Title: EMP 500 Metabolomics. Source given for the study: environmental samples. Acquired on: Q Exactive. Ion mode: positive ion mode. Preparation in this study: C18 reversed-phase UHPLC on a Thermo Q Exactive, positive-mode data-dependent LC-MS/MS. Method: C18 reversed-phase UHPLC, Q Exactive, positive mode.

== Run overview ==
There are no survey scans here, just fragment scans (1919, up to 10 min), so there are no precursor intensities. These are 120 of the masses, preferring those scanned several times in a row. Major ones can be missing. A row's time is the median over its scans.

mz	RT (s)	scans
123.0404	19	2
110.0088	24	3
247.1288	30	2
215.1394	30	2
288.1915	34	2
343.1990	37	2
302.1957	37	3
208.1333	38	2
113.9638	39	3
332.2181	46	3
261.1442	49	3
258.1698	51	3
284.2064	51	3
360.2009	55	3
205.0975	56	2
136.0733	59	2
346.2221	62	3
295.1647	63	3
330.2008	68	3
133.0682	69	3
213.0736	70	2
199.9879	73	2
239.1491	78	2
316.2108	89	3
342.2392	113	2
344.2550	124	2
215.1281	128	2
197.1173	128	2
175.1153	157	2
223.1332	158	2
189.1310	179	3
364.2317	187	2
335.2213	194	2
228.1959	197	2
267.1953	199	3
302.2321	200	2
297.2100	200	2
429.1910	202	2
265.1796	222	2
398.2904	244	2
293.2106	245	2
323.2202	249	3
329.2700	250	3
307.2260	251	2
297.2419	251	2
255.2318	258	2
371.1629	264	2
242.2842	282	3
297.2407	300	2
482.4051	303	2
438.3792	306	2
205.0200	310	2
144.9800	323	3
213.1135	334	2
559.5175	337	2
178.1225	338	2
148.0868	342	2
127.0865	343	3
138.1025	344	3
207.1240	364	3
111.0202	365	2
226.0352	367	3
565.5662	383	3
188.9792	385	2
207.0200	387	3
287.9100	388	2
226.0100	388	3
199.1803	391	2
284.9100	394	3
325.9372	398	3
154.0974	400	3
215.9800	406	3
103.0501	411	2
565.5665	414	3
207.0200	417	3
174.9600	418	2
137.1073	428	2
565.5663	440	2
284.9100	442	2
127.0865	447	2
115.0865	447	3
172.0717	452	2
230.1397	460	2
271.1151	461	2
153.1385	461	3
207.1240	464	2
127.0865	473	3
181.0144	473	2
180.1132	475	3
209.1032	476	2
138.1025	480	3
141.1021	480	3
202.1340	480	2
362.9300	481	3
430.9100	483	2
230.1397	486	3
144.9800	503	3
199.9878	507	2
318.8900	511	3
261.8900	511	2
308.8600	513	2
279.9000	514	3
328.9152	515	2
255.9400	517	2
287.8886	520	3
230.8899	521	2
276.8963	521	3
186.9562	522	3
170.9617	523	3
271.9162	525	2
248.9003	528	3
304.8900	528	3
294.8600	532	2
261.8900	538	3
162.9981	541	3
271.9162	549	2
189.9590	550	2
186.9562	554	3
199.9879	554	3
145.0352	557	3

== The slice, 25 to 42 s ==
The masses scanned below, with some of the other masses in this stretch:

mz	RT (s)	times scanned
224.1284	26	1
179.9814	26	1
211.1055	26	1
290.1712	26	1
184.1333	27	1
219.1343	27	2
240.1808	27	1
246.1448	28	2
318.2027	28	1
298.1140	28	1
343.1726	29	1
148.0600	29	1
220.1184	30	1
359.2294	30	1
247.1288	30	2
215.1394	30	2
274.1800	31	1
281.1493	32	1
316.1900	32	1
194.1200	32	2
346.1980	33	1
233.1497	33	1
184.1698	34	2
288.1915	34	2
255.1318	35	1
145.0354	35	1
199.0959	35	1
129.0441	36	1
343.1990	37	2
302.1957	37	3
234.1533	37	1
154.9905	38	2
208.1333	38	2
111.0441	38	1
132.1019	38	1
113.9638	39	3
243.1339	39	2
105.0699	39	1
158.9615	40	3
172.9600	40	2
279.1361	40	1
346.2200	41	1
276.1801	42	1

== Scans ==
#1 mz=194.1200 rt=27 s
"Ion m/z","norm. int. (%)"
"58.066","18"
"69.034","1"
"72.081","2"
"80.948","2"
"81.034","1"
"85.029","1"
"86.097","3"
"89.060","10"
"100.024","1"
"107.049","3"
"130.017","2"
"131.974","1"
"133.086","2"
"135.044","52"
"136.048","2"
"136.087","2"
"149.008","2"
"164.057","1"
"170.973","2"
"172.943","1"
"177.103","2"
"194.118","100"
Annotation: Likely formula C11H15NO2 ([M+H]+, ion C11H16NO2+). Confidence 0.82.
Ranked candidates for C11H15NO2 [M+H]+: Butyl 4-aminobenzoate, CCCCOC(=O)c1ccc(N)cc1, p=0.20 | pentyl pyridine-4-carboxylate, CCCCCOC(=O)c1ccncc1, p=0.04 | something else, p=0.76
Fragment ions: 194.118: C11H16NO2+ precursor | 135.044: C8H7O2+ (loss of C3H9N) | 107.049: C7H7O+ (loss of C4H9NO) | 86.097: C5H12N+ (loss of C6H4O2) | 58.066: C3H8N+ (loss of C8H8O2)

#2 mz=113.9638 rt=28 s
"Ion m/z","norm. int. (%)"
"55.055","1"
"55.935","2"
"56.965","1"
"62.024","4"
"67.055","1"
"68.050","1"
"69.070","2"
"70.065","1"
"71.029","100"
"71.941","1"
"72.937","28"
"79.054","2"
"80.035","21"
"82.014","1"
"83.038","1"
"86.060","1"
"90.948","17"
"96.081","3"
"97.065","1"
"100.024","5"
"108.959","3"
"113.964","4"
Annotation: Probably not a sample metabolite as such: iron adduct ion, FeC2H4NO+. This scan alone may not settle the call. Confidence 0.94.

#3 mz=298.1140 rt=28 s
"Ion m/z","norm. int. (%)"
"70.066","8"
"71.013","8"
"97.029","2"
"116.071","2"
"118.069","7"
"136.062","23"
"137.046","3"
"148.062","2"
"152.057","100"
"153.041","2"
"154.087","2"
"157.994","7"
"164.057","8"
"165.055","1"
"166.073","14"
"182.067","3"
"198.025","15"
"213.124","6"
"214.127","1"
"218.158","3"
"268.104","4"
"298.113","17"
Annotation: Tentative composition C11H16N5O5+. This scan alone may not settle the call. Confidence 0.82.
Fragment ions: 298.113: C11H16N5O5+ precursor | 268.104: C10H14N5O4+ (loss of CH2O) | 198.025: C5H4N5O4+ (loss of C6H12O) | 166.073: C6H8N5O+ (loss of C5H8O4) | 152.057: C5H6N5O+ (loss of C6H10O4) | 136.062: C5H6N5+ (loss of C6H10O5) | 71.013: C3H3O2+ | 70.066: C4H8N+

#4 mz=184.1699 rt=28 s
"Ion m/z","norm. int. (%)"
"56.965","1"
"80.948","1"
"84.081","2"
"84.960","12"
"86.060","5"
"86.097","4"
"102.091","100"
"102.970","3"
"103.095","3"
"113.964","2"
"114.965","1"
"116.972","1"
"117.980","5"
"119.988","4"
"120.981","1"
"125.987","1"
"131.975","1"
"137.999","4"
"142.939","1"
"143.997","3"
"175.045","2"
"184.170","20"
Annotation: Likely formula C11H21NO ([M+H]+, ion C11H22NO+). Confidence 0.80.
Fragment ions: 184.170: C11H22NO+ precursor | 102.091: C5H12NO+ (loss of C6H10) | 86.097: C5H12N+ (loss of C6H10O) | 86.060: C4H8NO+ (loss of C7H14)

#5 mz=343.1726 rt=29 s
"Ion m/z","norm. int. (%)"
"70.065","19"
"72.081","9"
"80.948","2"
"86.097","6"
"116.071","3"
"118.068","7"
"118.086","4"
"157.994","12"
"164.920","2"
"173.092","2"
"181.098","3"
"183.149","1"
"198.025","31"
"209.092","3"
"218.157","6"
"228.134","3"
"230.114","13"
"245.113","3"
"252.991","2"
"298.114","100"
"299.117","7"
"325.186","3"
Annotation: Mass differences fit C2H7N to 298.114. Fragments with one fitting formula: 86.097 C5H12N+, 72.081 C4H10N+, 70.065 C4H8N+. Often a marker: 70.065 (proline immonium); isomers are possible.

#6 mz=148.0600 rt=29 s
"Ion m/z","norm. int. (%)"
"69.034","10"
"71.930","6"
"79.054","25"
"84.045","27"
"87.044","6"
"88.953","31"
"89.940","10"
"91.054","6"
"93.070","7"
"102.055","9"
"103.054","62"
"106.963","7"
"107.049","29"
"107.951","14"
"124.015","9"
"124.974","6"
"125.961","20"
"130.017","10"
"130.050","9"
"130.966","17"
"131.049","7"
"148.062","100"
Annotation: Composition C5H10NO4+; not identified further. Much of the strong signal is not assigned to this ion.

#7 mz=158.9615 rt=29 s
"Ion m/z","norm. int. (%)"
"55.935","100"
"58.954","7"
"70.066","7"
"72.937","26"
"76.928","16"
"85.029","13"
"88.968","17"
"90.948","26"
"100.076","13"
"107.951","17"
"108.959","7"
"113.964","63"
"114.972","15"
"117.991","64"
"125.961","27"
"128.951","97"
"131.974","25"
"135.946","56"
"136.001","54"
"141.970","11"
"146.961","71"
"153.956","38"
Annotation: Reads as salt cluster ion. Confidence 0.80.

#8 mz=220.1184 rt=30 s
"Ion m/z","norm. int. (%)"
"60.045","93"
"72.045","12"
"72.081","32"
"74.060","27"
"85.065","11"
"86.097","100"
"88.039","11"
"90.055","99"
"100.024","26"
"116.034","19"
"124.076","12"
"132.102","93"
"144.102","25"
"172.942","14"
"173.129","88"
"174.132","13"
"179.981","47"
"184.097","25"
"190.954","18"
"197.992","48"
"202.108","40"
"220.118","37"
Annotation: [M+H]+ of C9H17NO5; best candidate, uncertain: pantothenic acid, CC(C)(CO)C(O)C(=O)NCCC(=O)O. Confidence 0.57.
Ranked candidates for C9H17NO5 [M+H]+: pantothenic acid, CC(C)(CO)C(O)C(=O)NCCC(=O)O, p=0.57 | something else, p=0.43
Fragment ions: 220.118: C9H18NO5+ precursor | 202.108: C9H16NO4+ (loss of H2O) | 184.097: C9H14NO3+ (loss of 2 H2O) | 144.102: C7H14NO2+ (loss of C2H4O3) | 132.102: C6H14NO2+ (loss of C3H4O3) | 124.076: C7H10NO+ | 116.034: C4H6NO3+ (loss of C5H12O2) | 90.055: C3H8NO2+ (loss of C6H10O3) | 88.039: C3H6NO2+ (loss of C6H12O3) | 86.097: C5H12N+ (loss of C4H6O5) | 85.065: C5H9O+ (loss of C4H9NO4) | 74.060: C3H8NO+ (loss of C6H10O4) | 72.081: C4H10N+ (loss of C5H8O5) | 72.045: C3H6NO+ (loss of C6H12O4) | 60.045: C2H6NO+ (loss of C7H12O4)

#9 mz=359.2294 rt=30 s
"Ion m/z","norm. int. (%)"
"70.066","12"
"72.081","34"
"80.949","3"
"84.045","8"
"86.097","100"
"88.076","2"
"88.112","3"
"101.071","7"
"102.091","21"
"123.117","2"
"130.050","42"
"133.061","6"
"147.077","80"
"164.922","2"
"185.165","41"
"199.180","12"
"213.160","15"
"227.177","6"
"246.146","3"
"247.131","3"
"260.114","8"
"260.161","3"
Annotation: Likely formula C16H30N4O5 ([M+H]+, ion C16H31N4O5+). Confidence 0.80. Likely class: Polypeptides.
Fragment ions: 227.177: C12H23N2O2+ (loss of C4H8N2O3) | 213.160: C11H21N2O2+ (loss of C5H10N2O3) | 199.180: C11H23N2O+ (loss of C5H8N2O4) | 185.165: C10H21N2O+ (loss of C6H10N2O4) | 147.077: C5H11N2O3+ | 133.061: C4H9N2O3+ | 130.050: C5H8NO3+ | 102.091: C5H12NO+ | 101.071: C4H9N2O+ | 86.097: C5H12N+ | 84.045: C4H6NO+ | 72.081: C4H10N+ | 70.066: C4H8N+

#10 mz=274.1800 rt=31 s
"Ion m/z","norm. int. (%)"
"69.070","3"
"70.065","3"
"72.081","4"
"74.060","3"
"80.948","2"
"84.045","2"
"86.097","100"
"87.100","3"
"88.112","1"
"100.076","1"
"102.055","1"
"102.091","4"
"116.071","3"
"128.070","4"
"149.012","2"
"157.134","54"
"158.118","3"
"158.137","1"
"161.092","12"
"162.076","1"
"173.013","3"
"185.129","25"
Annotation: Tentative composition C17H24NO2+. This scan alone may not settle the call. Confidence 0.78.
Fragment ions: 86.097: C5H12N+ (loss of C12H12O2) | 72.081: C4H10N+

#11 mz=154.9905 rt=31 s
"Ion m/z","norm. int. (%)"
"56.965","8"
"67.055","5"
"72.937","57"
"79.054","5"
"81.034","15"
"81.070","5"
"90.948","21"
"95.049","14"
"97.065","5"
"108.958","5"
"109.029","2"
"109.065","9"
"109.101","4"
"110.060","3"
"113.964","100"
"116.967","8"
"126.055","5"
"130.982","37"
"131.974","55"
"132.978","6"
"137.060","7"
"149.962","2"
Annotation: Probably not a sample metabolite as such: iron adduct ion, FeC4H7N2O+. Confidence 0.94.

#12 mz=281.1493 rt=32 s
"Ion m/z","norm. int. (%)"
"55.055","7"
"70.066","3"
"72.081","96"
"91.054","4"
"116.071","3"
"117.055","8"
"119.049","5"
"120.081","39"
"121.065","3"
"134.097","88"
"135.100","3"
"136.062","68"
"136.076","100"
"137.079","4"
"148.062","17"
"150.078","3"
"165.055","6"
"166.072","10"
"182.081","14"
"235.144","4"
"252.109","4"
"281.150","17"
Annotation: Likely formula C14H20N2O4 ([M+H]+, ion C14H21N2O4+). Confidence 0.94. Likely class: Carboxylic acids and derivatives.
Ranked candidates for C14H20N2O4 [M+H]+: Val-Tyr, CC(C)C(N)C(=O)NC(Cc1ccc(O)cc1)C(=O)O, p=0.11 | something else, p=0.89
Fragment ions: 281.150: C14H21N2O4+ precursor | 235.144: C13H19N2O2+ (loss of CH2O2) | 182.081: C9H12NO3+ (loss of C5H9NO) | 165.055: C9H9O3+ (loss of C5H12N2O) | 136.076: C8H10NO+ (loss of C6H11NO3) | 134.097: C9H12N+ (loss of C5H9NO4) | 120.081: C8H10N+ (loss of C6H11NO4) | 119.049: C8H7O+ (loss of C6H14N2O3) | 117.055: C5H9O3+ (loss of C9H12N2O) | 91.054: C7H7+ (loss of C7H14N2O4) | 72.081: C4H10N+ | 55.055: C4H7+

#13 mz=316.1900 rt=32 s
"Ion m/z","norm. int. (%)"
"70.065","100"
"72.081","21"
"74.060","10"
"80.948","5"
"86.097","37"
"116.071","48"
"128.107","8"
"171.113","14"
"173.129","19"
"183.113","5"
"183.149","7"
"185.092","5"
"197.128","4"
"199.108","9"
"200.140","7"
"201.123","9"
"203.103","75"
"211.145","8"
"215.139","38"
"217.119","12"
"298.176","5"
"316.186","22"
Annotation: Fragments with one fitting formula: 116.071 C5H10NO2+, 86.097 C5H12N+, 74.060 C3H8NO+, 72.081 C4H10N+, 70.065 C4H8N+. Often a marker: 86.097 (leucine or isoleucine immonium), 70.065 (proline immonium); isomers are possible.

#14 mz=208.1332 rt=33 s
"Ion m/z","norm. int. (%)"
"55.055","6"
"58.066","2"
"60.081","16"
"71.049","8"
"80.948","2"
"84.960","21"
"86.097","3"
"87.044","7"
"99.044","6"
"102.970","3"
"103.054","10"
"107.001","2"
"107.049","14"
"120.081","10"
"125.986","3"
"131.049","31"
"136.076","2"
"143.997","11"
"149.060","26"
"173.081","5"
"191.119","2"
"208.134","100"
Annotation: Composition C12H18NO2+; not identified further. Confidence 1.00.
Fragment ions: 208.134: C12H18NO2+ precursor | 149.060: C9H9O2+ (loss of C3H9N) | 136.076: C8H10NO+ (loss of C4H8O) | 131.049: C9H7O+ | 120.081: C8H10N+ (loss of C4H8O2) | 107.049: C7H7O+ (loss of C5H11NO) | 103.054: C8H7+ (loss of C4H11NO2) | 99.044: C5H7O2+ (loss of C7H11N) | 87.044: C4H7O2+ (loss of C8H11N) | 86.097: C5H12N+ (loss of C7H6O2) | 71.049: C4H7O+ (loss of C8H11NO) | 60.081: C3H10N+ (loss of C9H8O2) | 58.066: C3H8N+ (loss of C9H10O2) | 55.055: C4H7+ (loss of C8H11NO2)

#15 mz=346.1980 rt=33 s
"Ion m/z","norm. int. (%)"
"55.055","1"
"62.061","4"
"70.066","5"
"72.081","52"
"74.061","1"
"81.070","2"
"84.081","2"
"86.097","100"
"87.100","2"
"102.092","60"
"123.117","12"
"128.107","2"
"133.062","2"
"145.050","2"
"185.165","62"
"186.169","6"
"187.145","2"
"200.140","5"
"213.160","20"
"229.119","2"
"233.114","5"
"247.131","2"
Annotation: Likely formula C15H27N3O6 ([M+H]+, ion C15H28N3O6+). This scan alone may not settle the call. Confidence 0.85.
Ranked candidates for C15H27N3O6 [M+H]+: Glu-Val-Val, CC(C)C(NC(=O)C(NC(=O)C(N)CCC(=O)O)C(C)C)C(=O)O, p=0.39 | Leu-Asp-Val, CC(C)CC(N)C(=O)NC(CC(=O)O)C(=O)NC(C(=O)O)C(C)C, p=0.04 | Asp-Leu-Val, CC(C)CC(NC(=O)C(N)CC(=O)O)C(=O)NC(C(=O)O)C(C)C, p=0.04 | something else, p=0.53
Fragment ions: 233.114: C9H17N2O5+ (loss of C6H11NO) | 213.160: C11H21N2O2+ (loss of C4H7NO4) | 200.140: C9H18N3O2+ (loss of C6H10O4) | 185.165: C10H21N2O+ (loss of C5H7NO5) | 123.117: C9H15+ | 102.092: C5H12NO+ | 86.097: C5H12N+ | 72.081: C4H10N+ | 70.066: C4H8N+

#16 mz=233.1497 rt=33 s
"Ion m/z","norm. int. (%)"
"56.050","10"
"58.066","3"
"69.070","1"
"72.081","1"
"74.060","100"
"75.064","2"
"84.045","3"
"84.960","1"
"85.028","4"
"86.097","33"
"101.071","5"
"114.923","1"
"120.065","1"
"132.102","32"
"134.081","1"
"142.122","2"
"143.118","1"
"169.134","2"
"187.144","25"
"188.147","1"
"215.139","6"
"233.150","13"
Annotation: Likely formula C10H20N2O4 ([M+H]+, ion C10H21N2O4+). Confidence 0.99. Likely class: Carboxylic acids and derivatives.
Fragment ions: 233.150: C10H21N2O4+ precursor | 215.139: C10H19N2O3+ (loss of H2O) | 187.144: C9H19N2O2+ (loss of CH2O2) | 132.102: C6H14NO2+ (loss of C4H7NO2) | 101.071: C4H9N2O+ (loss of C6H12O3) | 86.097: C5H12N+ (loss of C5H9NO4) | 74.060: C3H8NO+ (loss of C7H13NO3) | 56.050: C3H6N+ (loss of C7H15NO4)

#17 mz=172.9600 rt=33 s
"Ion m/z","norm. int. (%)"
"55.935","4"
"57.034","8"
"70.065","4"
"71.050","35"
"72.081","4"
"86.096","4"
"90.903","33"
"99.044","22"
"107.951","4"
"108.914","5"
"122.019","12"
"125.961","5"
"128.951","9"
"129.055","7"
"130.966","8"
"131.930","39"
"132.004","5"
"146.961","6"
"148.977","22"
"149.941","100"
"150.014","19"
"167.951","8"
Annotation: Reads as inorganic or metal-containing ion. Confidence 0.80.

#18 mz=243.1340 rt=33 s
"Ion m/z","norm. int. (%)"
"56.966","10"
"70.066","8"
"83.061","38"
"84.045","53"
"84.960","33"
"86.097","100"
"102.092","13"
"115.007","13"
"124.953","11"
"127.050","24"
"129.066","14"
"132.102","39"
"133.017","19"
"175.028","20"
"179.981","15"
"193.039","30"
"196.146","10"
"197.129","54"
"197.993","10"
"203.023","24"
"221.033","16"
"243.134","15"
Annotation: Likely formula C11H18N2O4 ([M+H]+, ion C11H19N2O4+). Confidence 0.80.
Ranked candidates for C11H18N2O4 [M+H]+: Pyroglutamylleucine, CC(C)CC(NC(=O)C1CCC(=O)N1)C(=O)O, p=0.19 | PyroglutamylIsoleucine, CCC(C)C(NC(=O)C1CCC(=O)N1)C(=O)O, p=0.07 | CC=C(NC=O)C(=O)NC(CC(C)C)C(=O)O (in silico), p=0.03 | something else, p=0.71
Fragment ions: 243.134: C11H19N2O4+ precursor | 197.129: C10H17N2O2+ (loss of CH2O2) | 132.102: C6H14NO2+ (loss of C5H5NO2) | 129.066: C5H9N2O2+ (loss of C6H10O2) | 127.050: C5H7N2O2+ (loss of C6H12O2) | 102.092: C5H12NO+ (loss of C6H7NO3) | 86.097: C5H12N+ (loss of C6H7NO4) | 84.045: C4H6NO+ (loss of C7H13NO3) | 83.061: C4H7N2+ (loss of C7H12O4) | 70.066: C4H8N+ (loss of C7H11NO4)

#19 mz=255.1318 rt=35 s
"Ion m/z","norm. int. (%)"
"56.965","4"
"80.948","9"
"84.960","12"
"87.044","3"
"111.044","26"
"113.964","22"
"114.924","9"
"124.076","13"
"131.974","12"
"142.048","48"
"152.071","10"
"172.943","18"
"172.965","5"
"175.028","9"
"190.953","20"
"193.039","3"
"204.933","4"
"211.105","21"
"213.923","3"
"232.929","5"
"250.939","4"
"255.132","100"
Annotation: Appears at about the same time as scan 16, and the two masses fit one molecule, C10H20N2O4, as [M+H]+ there and [M+Na]+ here. The ion is then C10H20N2NaO4+.
Fragment ions: 255.132: C10H20N2NaO4+ precursor | 211.105: C8H16N2NaO3+ (loss of C2H4O) | 152.071: C8H10NO2+ | 142.048: C4H9NNaO3+ (loss of C6H11NO) | 124.076: C7H10NO+ | 111.044: C6H7O2+ | 87.044: C4H7O2+ (loss of C6H13N2NaO2)

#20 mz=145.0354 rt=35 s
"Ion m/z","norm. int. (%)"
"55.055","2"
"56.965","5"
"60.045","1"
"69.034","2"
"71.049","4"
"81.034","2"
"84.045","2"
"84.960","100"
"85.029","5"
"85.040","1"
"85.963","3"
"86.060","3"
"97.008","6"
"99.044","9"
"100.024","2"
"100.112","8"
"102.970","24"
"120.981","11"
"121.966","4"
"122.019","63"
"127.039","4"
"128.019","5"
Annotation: Fragments with one fitting formula: 85.029 C4H5O2+.

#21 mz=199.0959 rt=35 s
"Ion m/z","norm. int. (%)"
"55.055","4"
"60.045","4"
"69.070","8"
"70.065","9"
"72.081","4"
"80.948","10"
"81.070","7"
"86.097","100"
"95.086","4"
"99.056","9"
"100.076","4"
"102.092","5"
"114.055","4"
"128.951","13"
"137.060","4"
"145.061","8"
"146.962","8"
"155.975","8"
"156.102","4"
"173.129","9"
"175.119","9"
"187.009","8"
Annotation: Fragments with one fitting formula: 145.061 C5H9N2O3+, 81.070 C6H9+, 70.065 C4H8N+, 69.070 C5H9+.

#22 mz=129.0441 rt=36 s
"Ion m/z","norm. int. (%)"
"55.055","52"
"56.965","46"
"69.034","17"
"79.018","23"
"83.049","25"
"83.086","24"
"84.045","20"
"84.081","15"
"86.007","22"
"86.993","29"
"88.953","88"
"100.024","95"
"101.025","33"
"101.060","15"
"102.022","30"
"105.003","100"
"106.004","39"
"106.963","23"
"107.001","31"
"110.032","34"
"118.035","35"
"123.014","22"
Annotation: Tentative composition C8H5N2+. May be an in-source fragment. Much of the strong signal is not assigned to this ion.

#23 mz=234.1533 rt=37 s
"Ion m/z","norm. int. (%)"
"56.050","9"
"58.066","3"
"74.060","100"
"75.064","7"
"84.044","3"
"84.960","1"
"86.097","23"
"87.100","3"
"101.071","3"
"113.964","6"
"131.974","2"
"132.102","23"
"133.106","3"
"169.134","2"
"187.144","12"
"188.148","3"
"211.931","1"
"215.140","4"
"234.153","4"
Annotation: [M+H]+ of C10H20N2O4; a weak lead is Ile-Thr, CCC(C)C(N)C(=O)NC(C(=O)O)C(C)O or something close to it. The selected precursor is its M+1 isotope peak. Confidence 0.50.

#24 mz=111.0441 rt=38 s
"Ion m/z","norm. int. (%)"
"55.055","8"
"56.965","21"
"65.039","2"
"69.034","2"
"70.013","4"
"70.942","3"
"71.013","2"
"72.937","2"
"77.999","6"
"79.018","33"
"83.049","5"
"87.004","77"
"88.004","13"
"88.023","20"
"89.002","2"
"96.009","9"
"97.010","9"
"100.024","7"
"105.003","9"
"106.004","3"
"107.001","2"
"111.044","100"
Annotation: Composition C6H7O2+; not identified further. This scan alone may not settle the call.

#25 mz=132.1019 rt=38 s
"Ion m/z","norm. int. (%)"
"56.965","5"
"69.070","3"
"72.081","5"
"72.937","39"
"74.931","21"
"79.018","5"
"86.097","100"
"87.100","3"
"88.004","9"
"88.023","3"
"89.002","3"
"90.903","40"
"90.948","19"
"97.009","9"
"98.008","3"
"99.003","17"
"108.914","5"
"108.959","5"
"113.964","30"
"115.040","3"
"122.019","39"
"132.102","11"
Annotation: Likely formula C6H13NO2 ([M+H]+, ion C6H14NO2+). Much of the strong signal is not assigned to this ion.

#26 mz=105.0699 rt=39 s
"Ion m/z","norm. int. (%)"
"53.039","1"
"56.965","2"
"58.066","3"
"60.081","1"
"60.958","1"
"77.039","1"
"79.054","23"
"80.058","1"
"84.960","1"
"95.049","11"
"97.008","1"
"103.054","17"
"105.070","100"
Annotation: Composition C8H9+; not identified further.

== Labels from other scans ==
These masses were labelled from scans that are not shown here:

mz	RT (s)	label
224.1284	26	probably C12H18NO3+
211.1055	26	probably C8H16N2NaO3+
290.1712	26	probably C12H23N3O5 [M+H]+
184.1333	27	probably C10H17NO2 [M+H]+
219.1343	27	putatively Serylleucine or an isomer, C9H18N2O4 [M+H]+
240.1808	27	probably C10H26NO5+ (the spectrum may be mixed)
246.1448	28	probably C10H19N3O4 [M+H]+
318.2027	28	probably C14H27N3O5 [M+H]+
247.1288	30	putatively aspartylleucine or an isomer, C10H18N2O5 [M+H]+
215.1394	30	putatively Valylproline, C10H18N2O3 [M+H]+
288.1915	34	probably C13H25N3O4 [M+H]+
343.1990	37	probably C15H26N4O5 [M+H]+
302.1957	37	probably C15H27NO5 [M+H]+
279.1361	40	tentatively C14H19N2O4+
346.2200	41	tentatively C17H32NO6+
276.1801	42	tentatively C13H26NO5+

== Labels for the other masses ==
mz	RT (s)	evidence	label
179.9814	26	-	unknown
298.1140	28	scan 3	tentatively C11H16N5O5+
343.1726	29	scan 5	unknown
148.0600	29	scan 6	probably C5H10NO4+ (the spectrum may be mixed)
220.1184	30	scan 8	tentatively pantothenic acid, C9H17NO5 [M+H]+
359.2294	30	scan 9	probably C16H30N4O5 [M+H]+
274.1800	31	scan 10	tentatively C17H24NO2+
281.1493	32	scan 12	probably C14H20N2O4 [M+H]+
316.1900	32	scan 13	unknown
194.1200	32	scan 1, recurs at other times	probably C11H15NO2 [M+H]+ (perhaps background, or a peak's tail)
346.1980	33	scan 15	probably C15H27N3O6 [M+H]+
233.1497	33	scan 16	probably C10H20N2O4 [M+H]+
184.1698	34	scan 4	probably C11H21NO [M+H]+
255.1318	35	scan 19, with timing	probably [M+Na]+ of the molecule that gives 233.1497 (C10H20N2O4)
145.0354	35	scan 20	unknown
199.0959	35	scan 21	unknown
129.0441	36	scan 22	tentatively C8H5N2+ (the spectrum may be mixed)
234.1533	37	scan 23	perhaps an isotope peak of C10H21N2O4+
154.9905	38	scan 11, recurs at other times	probably an iron adduct ion (perhaps background, or a peak's tail)
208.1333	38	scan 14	C12H18NO2+
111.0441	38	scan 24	probably C6H7O2+
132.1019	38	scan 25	probably C6H13NO2 [M+H]+ (the spectrum may be mixed)
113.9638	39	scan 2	probably an iron adduct ion
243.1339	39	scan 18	probably C11H18N2O4 [M+H]+
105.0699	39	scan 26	probably C8H9+
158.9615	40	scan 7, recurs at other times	probably a salt cluster ion (perhaps background, or a peak's tail)
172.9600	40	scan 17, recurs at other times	probably an inorganic or metal-containing ion (perhaps background, or a peak's tail)

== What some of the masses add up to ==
- At 33 s, 2 masses probably come from one molecule, C10H20N2O4: 233.1497 [M+H]+ and 255.1318 [M+Na]+.